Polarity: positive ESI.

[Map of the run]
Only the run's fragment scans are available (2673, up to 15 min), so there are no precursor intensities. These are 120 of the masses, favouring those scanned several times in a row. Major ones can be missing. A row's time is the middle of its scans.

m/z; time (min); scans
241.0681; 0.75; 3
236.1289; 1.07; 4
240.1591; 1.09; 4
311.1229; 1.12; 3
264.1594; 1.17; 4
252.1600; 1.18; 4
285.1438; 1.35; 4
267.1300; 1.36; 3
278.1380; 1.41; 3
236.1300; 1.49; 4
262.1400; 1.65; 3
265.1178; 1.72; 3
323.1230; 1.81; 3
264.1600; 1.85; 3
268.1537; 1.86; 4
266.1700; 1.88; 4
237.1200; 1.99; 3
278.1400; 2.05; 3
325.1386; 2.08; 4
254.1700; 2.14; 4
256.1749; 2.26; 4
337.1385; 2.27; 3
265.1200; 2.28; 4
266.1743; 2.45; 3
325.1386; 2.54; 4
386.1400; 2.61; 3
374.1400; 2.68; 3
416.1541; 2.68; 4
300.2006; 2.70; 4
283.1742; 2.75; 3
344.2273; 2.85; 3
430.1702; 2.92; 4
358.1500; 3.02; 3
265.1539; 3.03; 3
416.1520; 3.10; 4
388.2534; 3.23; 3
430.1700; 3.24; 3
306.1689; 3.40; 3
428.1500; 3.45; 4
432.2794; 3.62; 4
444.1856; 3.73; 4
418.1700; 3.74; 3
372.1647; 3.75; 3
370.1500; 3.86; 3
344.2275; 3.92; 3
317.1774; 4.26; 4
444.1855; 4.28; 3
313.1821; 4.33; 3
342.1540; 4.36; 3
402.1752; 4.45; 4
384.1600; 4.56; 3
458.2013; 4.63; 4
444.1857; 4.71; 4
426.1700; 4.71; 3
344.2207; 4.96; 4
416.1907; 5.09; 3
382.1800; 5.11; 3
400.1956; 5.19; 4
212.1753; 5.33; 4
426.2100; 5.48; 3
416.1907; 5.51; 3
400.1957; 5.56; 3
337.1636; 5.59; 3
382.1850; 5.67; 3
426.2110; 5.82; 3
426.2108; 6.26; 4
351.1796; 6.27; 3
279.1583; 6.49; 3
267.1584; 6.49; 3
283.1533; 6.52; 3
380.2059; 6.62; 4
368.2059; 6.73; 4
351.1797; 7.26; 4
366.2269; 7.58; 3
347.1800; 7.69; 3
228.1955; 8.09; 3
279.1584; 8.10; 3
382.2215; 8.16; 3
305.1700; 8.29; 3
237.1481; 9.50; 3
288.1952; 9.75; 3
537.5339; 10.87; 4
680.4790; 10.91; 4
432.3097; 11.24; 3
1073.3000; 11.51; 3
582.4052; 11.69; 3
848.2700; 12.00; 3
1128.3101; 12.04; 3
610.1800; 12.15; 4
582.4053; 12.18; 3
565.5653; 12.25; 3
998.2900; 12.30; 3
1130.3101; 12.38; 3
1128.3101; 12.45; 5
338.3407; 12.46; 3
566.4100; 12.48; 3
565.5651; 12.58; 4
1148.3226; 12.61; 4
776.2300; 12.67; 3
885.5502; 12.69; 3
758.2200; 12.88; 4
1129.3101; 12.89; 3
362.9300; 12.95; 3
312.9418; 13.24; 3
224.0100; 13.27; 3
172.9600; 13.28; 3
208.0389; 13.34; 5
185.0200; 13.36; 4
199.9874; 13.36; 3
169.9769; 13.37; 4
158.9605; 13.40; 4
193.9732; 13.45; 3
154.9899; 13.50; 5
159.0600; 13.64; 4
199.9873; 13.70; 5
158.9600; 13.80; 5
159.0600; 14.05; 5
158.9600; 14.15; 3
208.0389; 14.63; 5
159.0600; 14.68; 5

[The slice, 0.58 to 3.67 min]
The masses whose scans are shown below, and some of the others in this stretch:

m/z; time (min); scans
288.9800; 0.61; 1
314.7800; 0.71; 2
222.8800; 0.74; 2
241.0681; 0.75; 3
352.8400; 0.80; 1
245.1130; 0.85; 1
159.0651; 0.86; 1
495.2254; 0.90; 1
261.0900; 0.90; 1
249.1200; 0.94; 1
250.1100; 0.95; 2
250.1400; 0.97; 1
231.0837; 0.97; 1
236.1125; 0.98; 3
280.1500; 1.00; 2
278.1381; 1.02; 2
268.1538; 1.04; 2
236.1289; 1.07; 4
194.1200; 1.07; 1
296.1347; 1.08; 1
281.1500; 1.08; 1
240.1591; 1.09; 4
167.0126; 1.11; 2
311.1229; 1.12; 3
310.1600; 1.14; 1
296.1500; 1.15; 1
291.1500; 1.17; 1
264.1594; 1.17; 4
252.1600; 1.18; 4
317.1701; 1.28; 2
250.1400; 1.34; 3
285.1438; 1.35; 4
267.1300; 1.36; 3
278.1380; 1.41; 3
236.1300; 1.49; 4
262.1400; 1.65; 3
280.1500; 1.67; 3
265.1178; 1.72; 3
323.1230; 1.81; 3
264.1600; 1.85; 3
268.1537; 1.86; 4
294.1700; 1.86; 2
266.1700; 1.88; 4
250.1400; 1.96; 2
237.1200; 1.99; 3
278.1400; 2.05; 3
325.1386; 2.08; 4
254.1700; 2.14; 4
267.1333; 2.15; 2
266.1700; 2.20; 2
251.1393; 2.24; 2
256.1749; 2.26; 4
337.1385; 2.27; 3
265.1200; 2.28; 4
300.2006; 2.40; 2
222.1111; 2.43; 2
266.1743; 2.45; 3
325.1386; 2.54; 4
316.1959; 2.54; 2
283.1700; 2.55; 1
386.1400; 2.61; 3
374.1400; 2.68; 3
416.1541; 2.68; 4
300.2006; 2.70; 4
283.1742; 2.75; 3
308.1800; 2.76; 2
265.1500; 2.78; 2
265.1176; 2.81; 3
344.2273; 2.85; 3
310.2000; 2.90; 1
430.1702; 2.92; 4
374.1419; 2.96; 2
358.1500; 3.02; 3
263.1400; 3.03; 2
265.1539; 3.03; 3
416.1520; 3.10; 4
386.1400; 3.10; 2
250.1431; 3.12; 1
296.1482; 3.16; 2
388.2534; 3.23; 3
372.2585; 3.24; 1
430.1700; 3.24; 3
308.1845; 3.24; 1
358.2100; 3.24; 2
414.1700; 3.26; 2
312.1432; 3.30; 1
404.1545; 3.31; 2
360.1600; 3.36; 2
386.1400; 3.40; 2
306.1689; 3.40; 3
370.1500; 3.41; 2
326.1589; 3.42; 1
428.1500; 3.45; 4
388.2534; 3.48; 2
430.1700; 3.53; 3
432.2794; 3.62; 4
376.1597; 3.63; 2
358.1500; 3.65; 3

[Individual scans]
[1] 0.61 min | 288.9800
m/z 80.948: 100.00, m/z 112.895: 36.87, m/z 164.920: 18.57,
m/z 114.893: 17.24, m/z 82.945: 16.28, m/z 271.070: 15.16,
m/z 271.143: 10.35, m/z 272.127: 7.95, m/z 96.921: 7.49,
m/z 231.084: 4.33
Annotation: Likely inorganic or metal-containing ion. (p = 0.80)

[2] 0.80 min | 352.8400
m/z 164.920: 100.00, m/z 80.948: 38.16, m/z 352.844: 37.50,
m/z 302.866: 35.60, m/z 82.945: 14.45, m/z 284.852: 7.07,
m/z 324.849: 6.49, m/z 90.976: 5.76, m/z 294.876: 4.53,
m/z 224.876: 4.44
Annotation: Likely inorganic or metal-containing ion. (p = 0.80)

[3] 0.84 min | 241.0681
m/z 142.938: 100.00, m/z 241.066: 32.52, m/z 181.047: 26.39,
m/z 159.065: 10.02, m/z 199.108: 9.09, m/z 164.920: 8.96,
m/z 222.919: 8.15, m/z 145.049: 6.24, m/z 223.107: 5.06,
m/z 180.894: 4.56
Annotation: The ion is C9H14NaO6+.

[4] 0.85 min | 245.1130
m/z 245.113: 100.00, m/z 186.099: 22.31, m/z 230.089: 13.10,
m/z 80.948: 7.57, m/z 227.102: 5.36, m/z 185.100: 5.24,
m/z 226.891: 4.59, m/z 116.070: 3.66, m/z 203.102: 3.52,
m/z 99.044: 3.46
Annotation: [M+H]+ of C10H16N2O5; best candidate, uncertain: palythine, COC1C(=N)CC(O)(CO)CC1=NCC(=O)O. (p = 0.67). Likely class: Carboxylic acids and derivatives.
Peak assignments: 99.044 = C5H7O2+ | 116.070 = C5H10NO2+ | 203.102 = C8H15N2O4+ | 227.102 = C10H15N2O4+ | 230.089 = C9H14N2O5+• | 245.113 = precursor
Ranked candidates for C10H16N2O5 [M+H]+: 0.67 palythine, COC1C(=N)CC(O)(CO)CC1=NCC(=O)O | 0.33 not listed

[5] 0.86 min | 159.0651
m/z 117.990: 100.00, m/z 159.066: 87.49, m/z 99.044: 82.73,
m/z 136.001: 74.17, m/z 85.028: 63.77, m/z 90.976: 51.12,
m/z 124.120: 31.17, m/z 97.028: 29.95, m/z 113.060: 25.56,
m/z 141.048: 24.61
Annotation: The ion is C7H11O4+. A better scan would help confirm this.

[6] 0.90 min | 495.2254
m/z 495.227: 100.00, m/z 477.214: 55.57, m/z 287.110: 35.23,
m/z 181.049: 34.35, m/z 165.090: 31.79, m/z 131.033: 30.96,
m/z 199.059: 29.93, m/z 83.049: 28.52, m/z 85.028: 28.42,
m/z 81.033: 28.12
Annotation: Precursor loses H2O to 477.214. Ranked ion formulas (unconfirmed): C22H39O10S+, score 0.83. Under C22H39O10S+: peaks explained: 477.214 C22H37O9S+, 287.110 C13H19O7+, 199.059 C9H11O5+, 181.049 C9H9O4+, 165.090 C10H13O2+, 131.033 C5H7O4+, 85.028 C4H5O2+, 83.049 C5H7O+, 81.033 C5H5O+. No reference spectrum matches.

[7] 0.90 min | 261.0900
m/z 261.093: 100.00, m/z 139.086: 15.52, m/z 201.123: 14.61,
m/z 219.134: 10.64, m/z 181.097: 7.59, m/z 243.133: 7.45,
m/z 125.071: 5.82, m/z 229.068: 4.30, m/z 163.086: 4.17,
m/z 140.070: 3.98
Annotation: Small ions: 140.070 C7H10NO2+, 139.086 C7H11N2O+, 125.071 C6H9N2O+. No formula scored well. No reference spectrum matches.

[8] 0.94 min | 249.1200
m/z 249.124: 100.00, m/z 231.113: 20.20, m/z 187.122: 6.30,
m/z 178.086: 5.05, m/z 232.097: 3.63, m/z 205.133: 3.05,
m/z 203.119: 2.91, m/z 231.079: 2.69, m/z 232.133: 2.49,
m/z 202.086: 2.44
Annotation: No formula scored well. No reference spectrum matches.

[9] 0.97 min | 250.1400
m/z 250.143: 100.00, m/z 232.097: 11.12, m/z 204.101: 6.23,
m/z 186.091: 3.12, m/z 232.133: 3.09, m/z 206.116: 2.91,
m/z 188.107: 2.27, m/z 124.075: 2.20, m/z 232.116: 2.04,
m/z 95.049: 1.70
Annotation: Small ions: 124.075 C7H10NO+, 95.049 C6H7O+. No formula scored well. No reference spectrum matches.

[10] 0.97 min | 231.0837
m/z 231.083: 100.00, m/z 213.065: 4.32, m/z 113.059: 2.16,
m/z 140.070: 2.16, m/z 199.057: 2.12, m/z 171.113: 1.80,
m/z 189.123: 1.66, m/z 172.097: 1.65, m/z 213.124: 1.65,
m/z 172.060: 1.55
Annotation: Ion formula probably C8H16NaO6+. A better scan would help confirm this.

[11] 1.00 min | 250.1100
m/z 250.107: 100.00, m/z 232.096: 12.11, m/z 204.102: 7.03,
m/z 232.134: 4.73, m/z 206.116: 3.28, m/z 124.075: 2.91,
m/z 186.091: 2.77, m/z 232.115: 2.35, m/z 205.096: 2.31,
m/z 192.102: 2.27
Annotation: Reads as calcium adduct ion (CaC10H18N4O+). (p = 0.53)

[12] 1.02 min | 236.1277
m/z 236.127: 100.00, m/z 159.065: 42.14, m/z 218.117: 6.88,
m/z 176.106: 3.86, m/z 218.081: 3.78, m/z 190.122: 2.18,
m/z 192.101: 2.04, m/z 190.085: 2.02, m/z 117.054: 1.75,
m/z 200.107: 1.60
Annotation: Ion formula probably C13H18NO3+.

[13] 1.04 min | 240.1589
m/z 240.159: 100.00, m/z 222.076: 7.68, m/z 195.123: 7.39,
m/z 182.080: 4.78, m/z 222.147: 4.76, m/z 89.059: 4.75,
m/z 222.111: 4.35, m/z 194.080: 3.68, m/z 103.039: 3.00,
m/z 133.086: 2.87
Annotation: Ion formula probably C13H22NO3+. A better scan would help confirm this.

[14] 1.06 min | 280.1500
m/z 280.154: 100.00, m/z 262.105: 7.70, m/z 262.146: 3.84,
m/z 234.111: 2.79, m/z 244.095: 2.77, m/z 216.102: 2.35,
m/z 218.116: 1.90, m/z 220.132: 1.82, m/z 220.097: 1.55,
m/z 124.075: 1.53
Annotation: Small ions: 124.075 C7H10NO+. No formula scored well. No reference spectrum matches.

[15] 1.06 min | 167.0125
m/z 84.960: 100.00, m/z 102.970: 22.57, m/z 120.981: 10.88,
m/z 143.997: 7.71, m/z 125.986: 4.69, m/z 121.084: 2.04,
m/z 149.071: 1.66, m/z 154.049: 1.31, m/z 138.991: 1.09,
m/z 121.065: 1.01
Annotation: Likely inorganic or metal-containing ion. (p = 0.80)

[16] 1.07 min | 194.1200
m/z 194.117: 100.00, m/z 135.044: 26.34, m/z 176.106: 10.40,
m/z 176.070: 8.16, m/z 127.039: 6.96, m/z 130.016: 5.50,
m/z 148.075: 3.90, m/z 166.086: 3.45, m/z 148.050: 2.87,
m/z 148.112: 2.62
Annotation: Likely formula C11H15NO2 ([M+H]+, ion C11H16NO2+). (p = 0.84).
Peak assignments: 135.044 = C8H7O2+ | 148.075 = C9H10NO+ | 148.112 = C10H14N+ | 166.086 = C9H12NO2+ | 176.106 = C11H14NO+ | 194.117 = precursor

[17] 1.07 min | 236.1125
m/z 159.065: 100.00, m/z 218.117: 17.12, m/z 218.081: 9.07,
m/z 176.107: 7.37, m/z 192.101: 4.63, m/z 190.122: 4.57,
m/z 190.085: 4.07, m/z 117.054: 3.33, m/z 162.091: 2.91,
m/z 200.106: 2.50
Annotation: Likely triacetin, CC(=O)OCC(COC(C)=O)OC(C)=O (C9H14O6, [M+NH4]+). (p = 0.80).
Peak assignments: 159.065 = C7H11O4+
Ranked candidates for C9H14O6 [M+NH4]+: 0.80 triacetin, CC(=O)OCC(COC(C)=O)OC(C)=O | 0.04 1,1-diacetyloxypropan-2-yl acetate, CC(=O)OC(C)C(OC(C)=O)OC(C)=O | 0.16 not listed

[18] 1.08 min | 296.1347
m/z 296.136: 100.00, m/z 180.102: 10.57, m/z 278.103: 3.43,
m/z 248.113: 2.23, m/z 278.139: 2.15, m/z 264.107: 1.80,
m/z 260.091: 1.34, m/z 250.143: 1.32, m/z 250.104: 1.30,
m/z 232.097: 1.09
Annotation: No formula scored well. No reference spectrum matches.

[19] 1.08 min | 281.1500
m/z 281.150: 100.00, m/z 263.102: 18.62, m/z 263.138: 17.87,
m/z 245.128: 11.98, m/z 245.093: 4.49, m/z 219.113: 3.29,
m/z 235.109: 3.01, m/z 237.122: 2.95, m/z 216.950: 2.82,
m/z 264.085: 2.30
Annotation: The ion is C14H21N2O4+.

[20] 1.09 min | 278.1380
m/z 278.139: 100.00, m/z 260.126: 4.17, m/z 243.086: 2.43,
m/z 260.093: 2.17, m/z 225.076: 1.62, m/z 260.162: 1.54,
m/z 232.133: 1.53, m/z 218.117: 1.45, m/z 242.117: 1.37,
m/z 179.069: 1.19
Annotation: The ion is C15H20NO4+. (p = 1.00).
Peak assignments: 179.069 = C10H11O3+ | 218.117 = C13H16NO2+ | 232.133 = C14H18NO2+ | 242.117 = C15H16NO2+ | 278.139 = precursor

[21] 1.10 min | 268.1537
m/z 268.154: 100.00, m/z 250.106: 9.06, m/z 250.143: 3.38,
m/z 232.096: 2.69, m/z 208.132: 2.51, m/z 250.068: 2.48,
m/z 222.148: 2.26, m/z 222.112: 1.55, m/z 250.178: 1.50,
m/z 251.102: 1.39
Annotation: The ion is C14H22NO4+.

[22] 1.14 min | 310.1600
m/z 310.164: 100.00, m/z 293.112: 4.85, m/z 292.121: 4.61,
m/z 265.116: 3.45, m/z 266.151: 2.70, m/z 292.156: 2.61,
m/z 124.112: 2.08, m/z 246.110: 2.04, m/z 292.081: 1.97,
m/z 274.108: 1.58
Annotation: No formula scored well. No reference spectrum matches.

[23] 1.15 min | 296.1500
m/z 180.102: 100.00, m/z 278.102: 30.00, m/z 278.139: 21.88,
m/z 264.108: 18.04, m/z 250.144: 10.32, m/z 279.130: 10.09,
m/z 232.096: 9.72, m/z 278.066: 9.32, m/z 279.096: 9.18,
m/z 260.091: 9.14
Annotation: Ion formula probably C15H22NO5+. (p = 0.69).
Peak assignments: 180.102 = C10H14NO2+ | 232.096 = C13H14NO3+ | 250.144 = C14H20NO3+ | 278.139 = C15H20NO4+

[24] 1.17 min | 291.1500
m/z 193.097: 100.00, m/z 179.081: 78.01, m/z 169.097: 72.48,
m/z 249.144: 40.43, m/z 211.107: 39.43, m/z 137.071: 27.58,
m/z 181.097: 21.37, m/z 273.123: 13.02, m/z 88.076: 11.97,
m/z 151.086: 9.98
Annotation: Small ions: 169.097 C8H13N2O2+, 151.086 C8H11N2O+, 88.076 C4H10NO+. No formula scored well. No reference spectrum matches.

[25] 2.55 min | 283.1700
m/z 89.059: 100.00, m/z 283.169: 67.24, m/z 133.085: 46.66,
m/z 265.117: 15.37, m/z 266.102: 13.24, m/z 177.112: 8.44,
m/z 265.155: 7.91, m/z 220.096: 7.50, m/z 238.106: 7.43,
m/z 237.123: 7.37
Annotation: Small ions: 89.059 C4H9O2+. No formula scored well. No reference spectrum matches.

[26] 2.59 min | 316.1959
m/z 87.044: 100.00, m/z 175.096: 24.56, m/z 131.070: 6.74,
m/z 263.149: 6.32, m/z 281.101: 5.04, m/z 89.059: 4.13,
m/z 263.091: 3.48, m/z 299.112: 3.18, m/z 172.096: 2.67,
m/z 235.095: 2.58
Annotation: Ion formula probably C12H30NO8+. (p = 0.66).
Peak assignments: 87.044 = C4H7O2+ | 89.059 = C4H9O2+ | 131.070 = C6H11O3+ | 263.149 = C12H23O6+

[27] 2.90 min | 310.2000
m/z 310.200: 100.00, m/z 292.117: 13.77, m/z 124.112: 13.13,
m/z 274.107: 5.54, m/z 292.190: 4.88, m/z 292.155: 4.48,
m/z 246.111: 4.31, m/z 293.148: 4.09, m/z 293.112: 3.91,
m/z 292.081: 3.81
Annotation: Ion formula probably C17H28NO4+.

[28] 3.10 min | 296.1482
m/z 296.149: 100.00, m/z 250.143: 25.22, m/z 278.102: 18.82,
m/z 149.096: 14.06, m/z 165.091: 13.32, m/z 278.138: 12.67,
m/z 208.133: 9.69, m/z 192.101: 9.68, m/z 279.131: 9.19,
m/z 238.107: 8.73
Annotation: Likely formula C15H21NO5 ([M+H]+, ion C15H22NO5+). (p = 0.90).
Peak assignments: 149.096 = C10H13O+ | 165.091 = C10H13O2+ | 192.101 = C11H14NO2+ | 208.133 = C12H18NO2+ | 238.107 = C12H16NO4+ | 250.143 = C14H20NO3+ | 278.138 = C15H20NO4+ | 296.149 = precursor

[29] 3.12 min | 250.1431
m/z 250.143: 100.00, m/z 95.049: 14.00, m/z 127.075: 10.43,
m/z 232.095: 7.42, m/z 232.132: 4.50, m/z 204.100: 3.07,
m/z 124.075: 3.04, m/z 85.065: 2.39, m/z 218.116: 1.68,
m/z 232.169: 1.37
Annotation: The ion is C14H20NO3+. (p = 0.99).
Peak assignments: 85.065 = C5H9O+ | 95.049 = C6H7O+ | 124.075 = C7H10NO+ | 127.075 = C7H11O2+ | 204.100 = C12H14NO2+ | 218.116 = C13H16NO2+ | 232.132 = C14H18NO2+ | 250.143 = precursor

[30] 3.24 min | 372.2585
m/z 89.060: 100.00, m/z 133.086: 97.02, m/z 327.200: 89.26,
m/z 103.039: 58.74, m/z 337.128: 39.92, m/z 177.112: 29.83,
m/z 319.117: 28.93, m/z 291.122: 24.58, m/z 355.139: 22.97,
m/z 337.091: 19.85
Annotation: Likely formula C16H34O8 ([M+NH4]+, ion C16H38NO8+). (p = 0.91).
Peak assignments: 89.060 = C4H9O2+ | 103.039 = C4H7O3+ | 177.112 = C8H17O4+ | 327.200 = C14H31O8+
Ranked candidates for C16H34O8 [M+NH4]+: 0.20 CCOCCOCCOCCOCCOCCOCCOCCO | 0.80 not listed

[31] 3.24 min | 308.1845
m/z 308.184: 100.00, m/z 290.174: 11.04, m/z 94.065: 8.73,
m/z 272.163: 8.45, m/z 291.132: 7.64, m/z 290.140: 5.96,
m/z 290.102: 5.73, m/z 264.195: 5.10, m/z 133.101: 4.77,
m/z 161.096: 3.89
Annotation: The ion is C17H26NO4+. (p = 0.99).
Peak assignments: 94.065 = C6H8N+ | 161.096 = C11H13O+ | 264.195 = C16H26NO2+ | 272.163 = C17H22NO2+ | 290.174 = C17H24NO3+ | 308.184 = precursor

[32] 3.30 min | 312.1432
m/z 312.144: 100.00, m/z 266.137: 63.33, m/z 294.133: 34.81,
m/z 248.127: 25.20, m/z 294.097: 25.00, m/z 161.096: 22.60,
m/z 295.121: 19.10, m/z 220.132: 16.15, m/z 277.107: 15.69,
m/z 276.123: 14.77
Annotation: Likely formula C15H21NO6 ([M+H]+, ion C15H22NO6+). (p = 0.98).
Peak assignments: 161.096 = C11H13O+ | 220.132 = C13H18NO2+ | 248.127 = C14H18NO3+ | 266.137 = C14H20NO4+ | 276.123 = C15H18NO4+ | 277.107 = C15H17O5+ | 294.133 = C15H20NO5+ | 312.144 = precursor
Ranked candidates for C15H21NO6 [M+H]+: 0.11 Domoic acid, CC(=CC=CC(C)C(=O)O)C1CNC(C(=O)O)C1CC(=O)O | 0.89 not listed

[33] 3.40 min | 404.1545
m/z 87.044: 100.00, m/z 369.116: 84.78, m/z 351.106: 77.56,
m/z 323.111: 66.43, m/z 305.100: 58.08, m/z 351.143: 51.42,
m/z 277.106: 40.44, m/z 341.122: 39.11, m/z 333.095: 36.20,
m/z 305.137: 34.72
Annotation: Likely formula C17H22O10 ([M+NH4]+, ion C17H26NO10+). (p = 0.99).
Peak assignments: 87.044 = C4H7O2+ | 277.106 = C15H17O5+ | 305.100 = C16H17O6+ | 323.111 = C16H19O7+ | 333.095 = C17H17O7+ | 341.122 = C16H21O8+ | 351.106 = C17H19O8+ | 369.116 = C17H21O9+

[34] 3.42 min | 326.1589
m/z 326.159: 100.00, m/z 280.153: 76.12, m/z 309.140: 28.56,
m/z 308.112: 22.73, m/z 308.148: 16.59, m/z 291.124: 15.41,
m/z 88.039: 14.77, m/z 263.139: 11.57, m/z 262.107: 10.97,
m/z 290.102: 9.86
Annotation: Likely formula C16H23NO6 ([M+H]+, ion C16H24NO6+). (p = 0.96).
Peak assignments: 88.039 = C3H6NO2+ | 262.107 = C14H16NO4+ | 280.153 = C15H22NO4+ | 308.148 = C16H22NO5+ | 326.159 = precursor

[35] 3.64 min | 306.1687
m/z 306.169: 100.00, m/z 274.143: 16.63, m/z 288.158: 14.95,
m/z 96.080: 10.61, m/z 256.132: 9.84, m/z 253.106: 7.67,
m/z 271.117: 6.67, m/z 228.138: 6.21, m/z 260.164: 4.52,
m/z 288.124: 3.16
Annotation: Likely formula C17H23NO4 ([M+H]+, ion C17H24NO4+). (p = 0.86).
Peak assignments: 96.080 = C6H10N+ | 228.138 = C15H18NO+ | 256.132 = C16H18NO2+ | 260.164 = C16H22NO2+ | 274.143 = C16H20NO3+ | 288.158 = C17H22NO3+ | 306.169 = precursor

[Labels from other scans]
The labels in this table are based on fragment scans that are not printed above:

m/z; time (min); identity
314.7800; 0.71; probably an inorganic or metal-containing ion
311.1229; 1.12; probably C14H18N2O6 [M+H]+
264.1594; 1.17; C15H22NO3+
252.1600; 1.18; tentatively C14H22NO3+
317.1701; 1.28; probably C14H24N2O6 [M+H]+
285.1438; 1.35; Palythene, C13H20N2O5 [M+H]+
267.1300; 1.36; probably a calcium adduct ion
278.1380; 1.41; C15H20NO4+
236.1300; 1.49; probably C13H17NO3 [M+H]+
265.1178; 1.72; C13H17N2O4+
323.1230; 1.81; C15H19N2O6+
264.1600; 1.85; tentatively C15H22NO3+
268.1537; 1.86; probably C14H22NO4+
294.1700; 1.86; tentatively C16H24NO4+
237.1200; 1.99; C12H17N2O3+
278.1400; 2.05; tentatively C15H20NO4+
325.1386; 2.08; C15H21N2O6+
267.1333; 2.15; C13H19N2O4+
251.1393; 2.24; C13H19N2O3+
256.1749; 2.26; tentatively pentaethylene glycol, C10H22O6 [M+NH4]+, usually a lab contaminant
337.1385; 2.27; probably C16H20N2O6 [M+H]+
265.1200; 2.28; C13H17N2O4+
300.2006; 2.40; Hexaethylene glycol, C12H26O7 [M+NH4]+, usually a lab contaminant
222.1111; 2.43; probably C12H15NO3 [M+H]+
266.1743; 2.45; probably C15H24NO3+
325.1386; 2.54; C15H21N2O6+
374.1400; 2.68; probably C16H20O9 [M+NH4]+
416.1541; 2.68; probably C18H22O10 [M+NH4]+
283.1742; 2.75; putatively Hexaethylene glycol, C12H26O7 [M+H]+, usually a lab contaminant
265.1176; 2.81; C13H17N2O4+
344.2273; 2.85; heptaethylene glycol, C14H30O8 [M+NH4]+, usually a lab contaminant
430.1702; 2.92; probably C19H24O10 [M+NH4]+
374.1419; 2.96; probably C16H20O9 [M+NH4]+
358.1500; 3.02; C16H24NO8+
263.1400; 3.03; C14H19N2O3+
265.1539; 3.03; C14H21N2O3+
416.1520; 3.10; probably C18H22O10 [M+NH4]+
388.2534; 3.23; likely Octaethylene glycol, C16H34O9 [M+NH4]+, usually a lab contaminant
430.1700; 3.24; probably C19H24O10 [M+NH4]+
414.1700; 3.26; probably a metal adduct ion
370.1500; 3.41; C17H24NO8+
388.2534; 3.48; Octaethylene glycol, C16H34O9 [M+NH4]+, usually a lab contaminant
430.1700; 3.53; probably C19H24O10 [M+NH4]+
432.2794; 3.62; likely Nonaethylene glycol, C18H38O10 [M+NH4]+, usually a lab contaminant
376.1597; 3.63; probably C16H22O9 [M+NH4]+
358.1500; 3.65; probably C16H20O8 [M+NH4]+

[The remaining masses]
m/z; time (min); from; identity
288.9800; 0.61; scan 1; probably an inorganic or metal-containing ion
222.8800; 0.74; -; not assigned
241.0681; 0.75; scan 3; probably C9H14NaO6+
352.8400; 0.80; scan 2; probably an inorganic or metal-containing ion
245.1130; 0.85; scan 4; tentatively palythine, C10H16N2O5 [M+H]+
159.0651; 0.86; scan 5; probably C7H11O4+
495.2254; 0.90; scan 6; not assigned
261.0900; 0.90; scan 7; not assigned
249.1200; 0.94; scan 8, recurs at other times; not assigned (perhaps background, or a peak's tail)
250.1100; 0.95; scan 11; probably a calcium adduct ion
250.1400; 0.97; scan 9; not assigned
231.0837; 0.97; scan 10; tentatively C8H16NaO6+
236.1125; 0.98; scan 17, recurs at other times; likely triacetin, C9H14O6 [M+NH4]+ (perhaps background, or a peak's tail)
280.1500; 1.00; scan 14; not assigned
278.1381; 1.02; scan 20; C15H20NO4+
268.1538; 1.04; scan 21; probably C14H22NO4+
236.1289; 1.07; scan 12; tentatively C13H18NO3+
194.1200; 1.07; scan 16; probably C11H15NO2 [M+H]+
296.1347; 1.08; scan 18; not assigned
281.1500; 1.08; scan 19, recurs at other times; probably C14H21N2O4+ (perhaps background, or a peak's tail)
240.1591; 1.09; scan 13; tentatively C13H22NO3+
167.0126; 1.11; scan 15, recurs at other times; probably an inorganic or metal-containing ion (perhaps background, or a peak's tail)
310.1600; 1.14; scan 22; not assigned
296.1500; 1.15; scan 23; tentatively C15H22NO5+
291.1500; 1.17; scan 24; not assigned
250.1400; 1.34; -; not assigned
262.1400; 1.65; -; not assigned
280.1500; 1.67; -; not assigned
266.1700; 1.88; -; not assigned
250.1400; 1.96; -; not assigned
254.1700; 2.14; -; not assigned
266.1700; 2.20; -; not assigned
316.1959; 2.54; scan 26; tentatively C12H30NO8+
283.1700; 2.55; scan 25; not assigned
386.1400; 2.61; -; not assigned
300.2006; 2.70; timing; probably [M+NH4]+ of the molecule that gives 283.1742 (putatively Hexaethylene glycol), usually a lab contaminant
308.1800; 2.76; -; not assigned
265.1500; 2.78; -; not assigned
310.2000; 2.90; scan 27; tentatively C17H28NO4+
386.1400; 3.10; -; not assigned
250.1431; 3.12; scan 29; C14H20NO3+
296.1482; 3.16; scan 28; probably C15H21NO5 [M+H]+
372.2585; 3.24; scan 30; probably C16H34O8 [M+NH4]+
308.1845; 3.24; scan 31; C17H26NO4+
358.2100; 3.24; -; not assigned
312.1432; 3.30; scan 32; probably C15H21NO6 [M+H]+
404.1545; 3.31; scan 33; probably C17H22O10 [M+NH4]+
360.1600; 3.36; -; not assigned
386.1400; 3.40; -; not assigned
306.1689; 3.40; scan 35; probably C17H23NO4 [M+H]+
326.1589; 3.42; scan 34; probably C16H23NO6 [M+H]+
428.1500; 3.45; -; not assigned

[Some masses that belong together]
- At 2.75 min, 2 masses probably come from one molecule, putatively Hexaethylene glycol (C12H26O7), usually a lab contaminant: 283.1742 [M+H]+ and 300.2006 [M+NH4]+.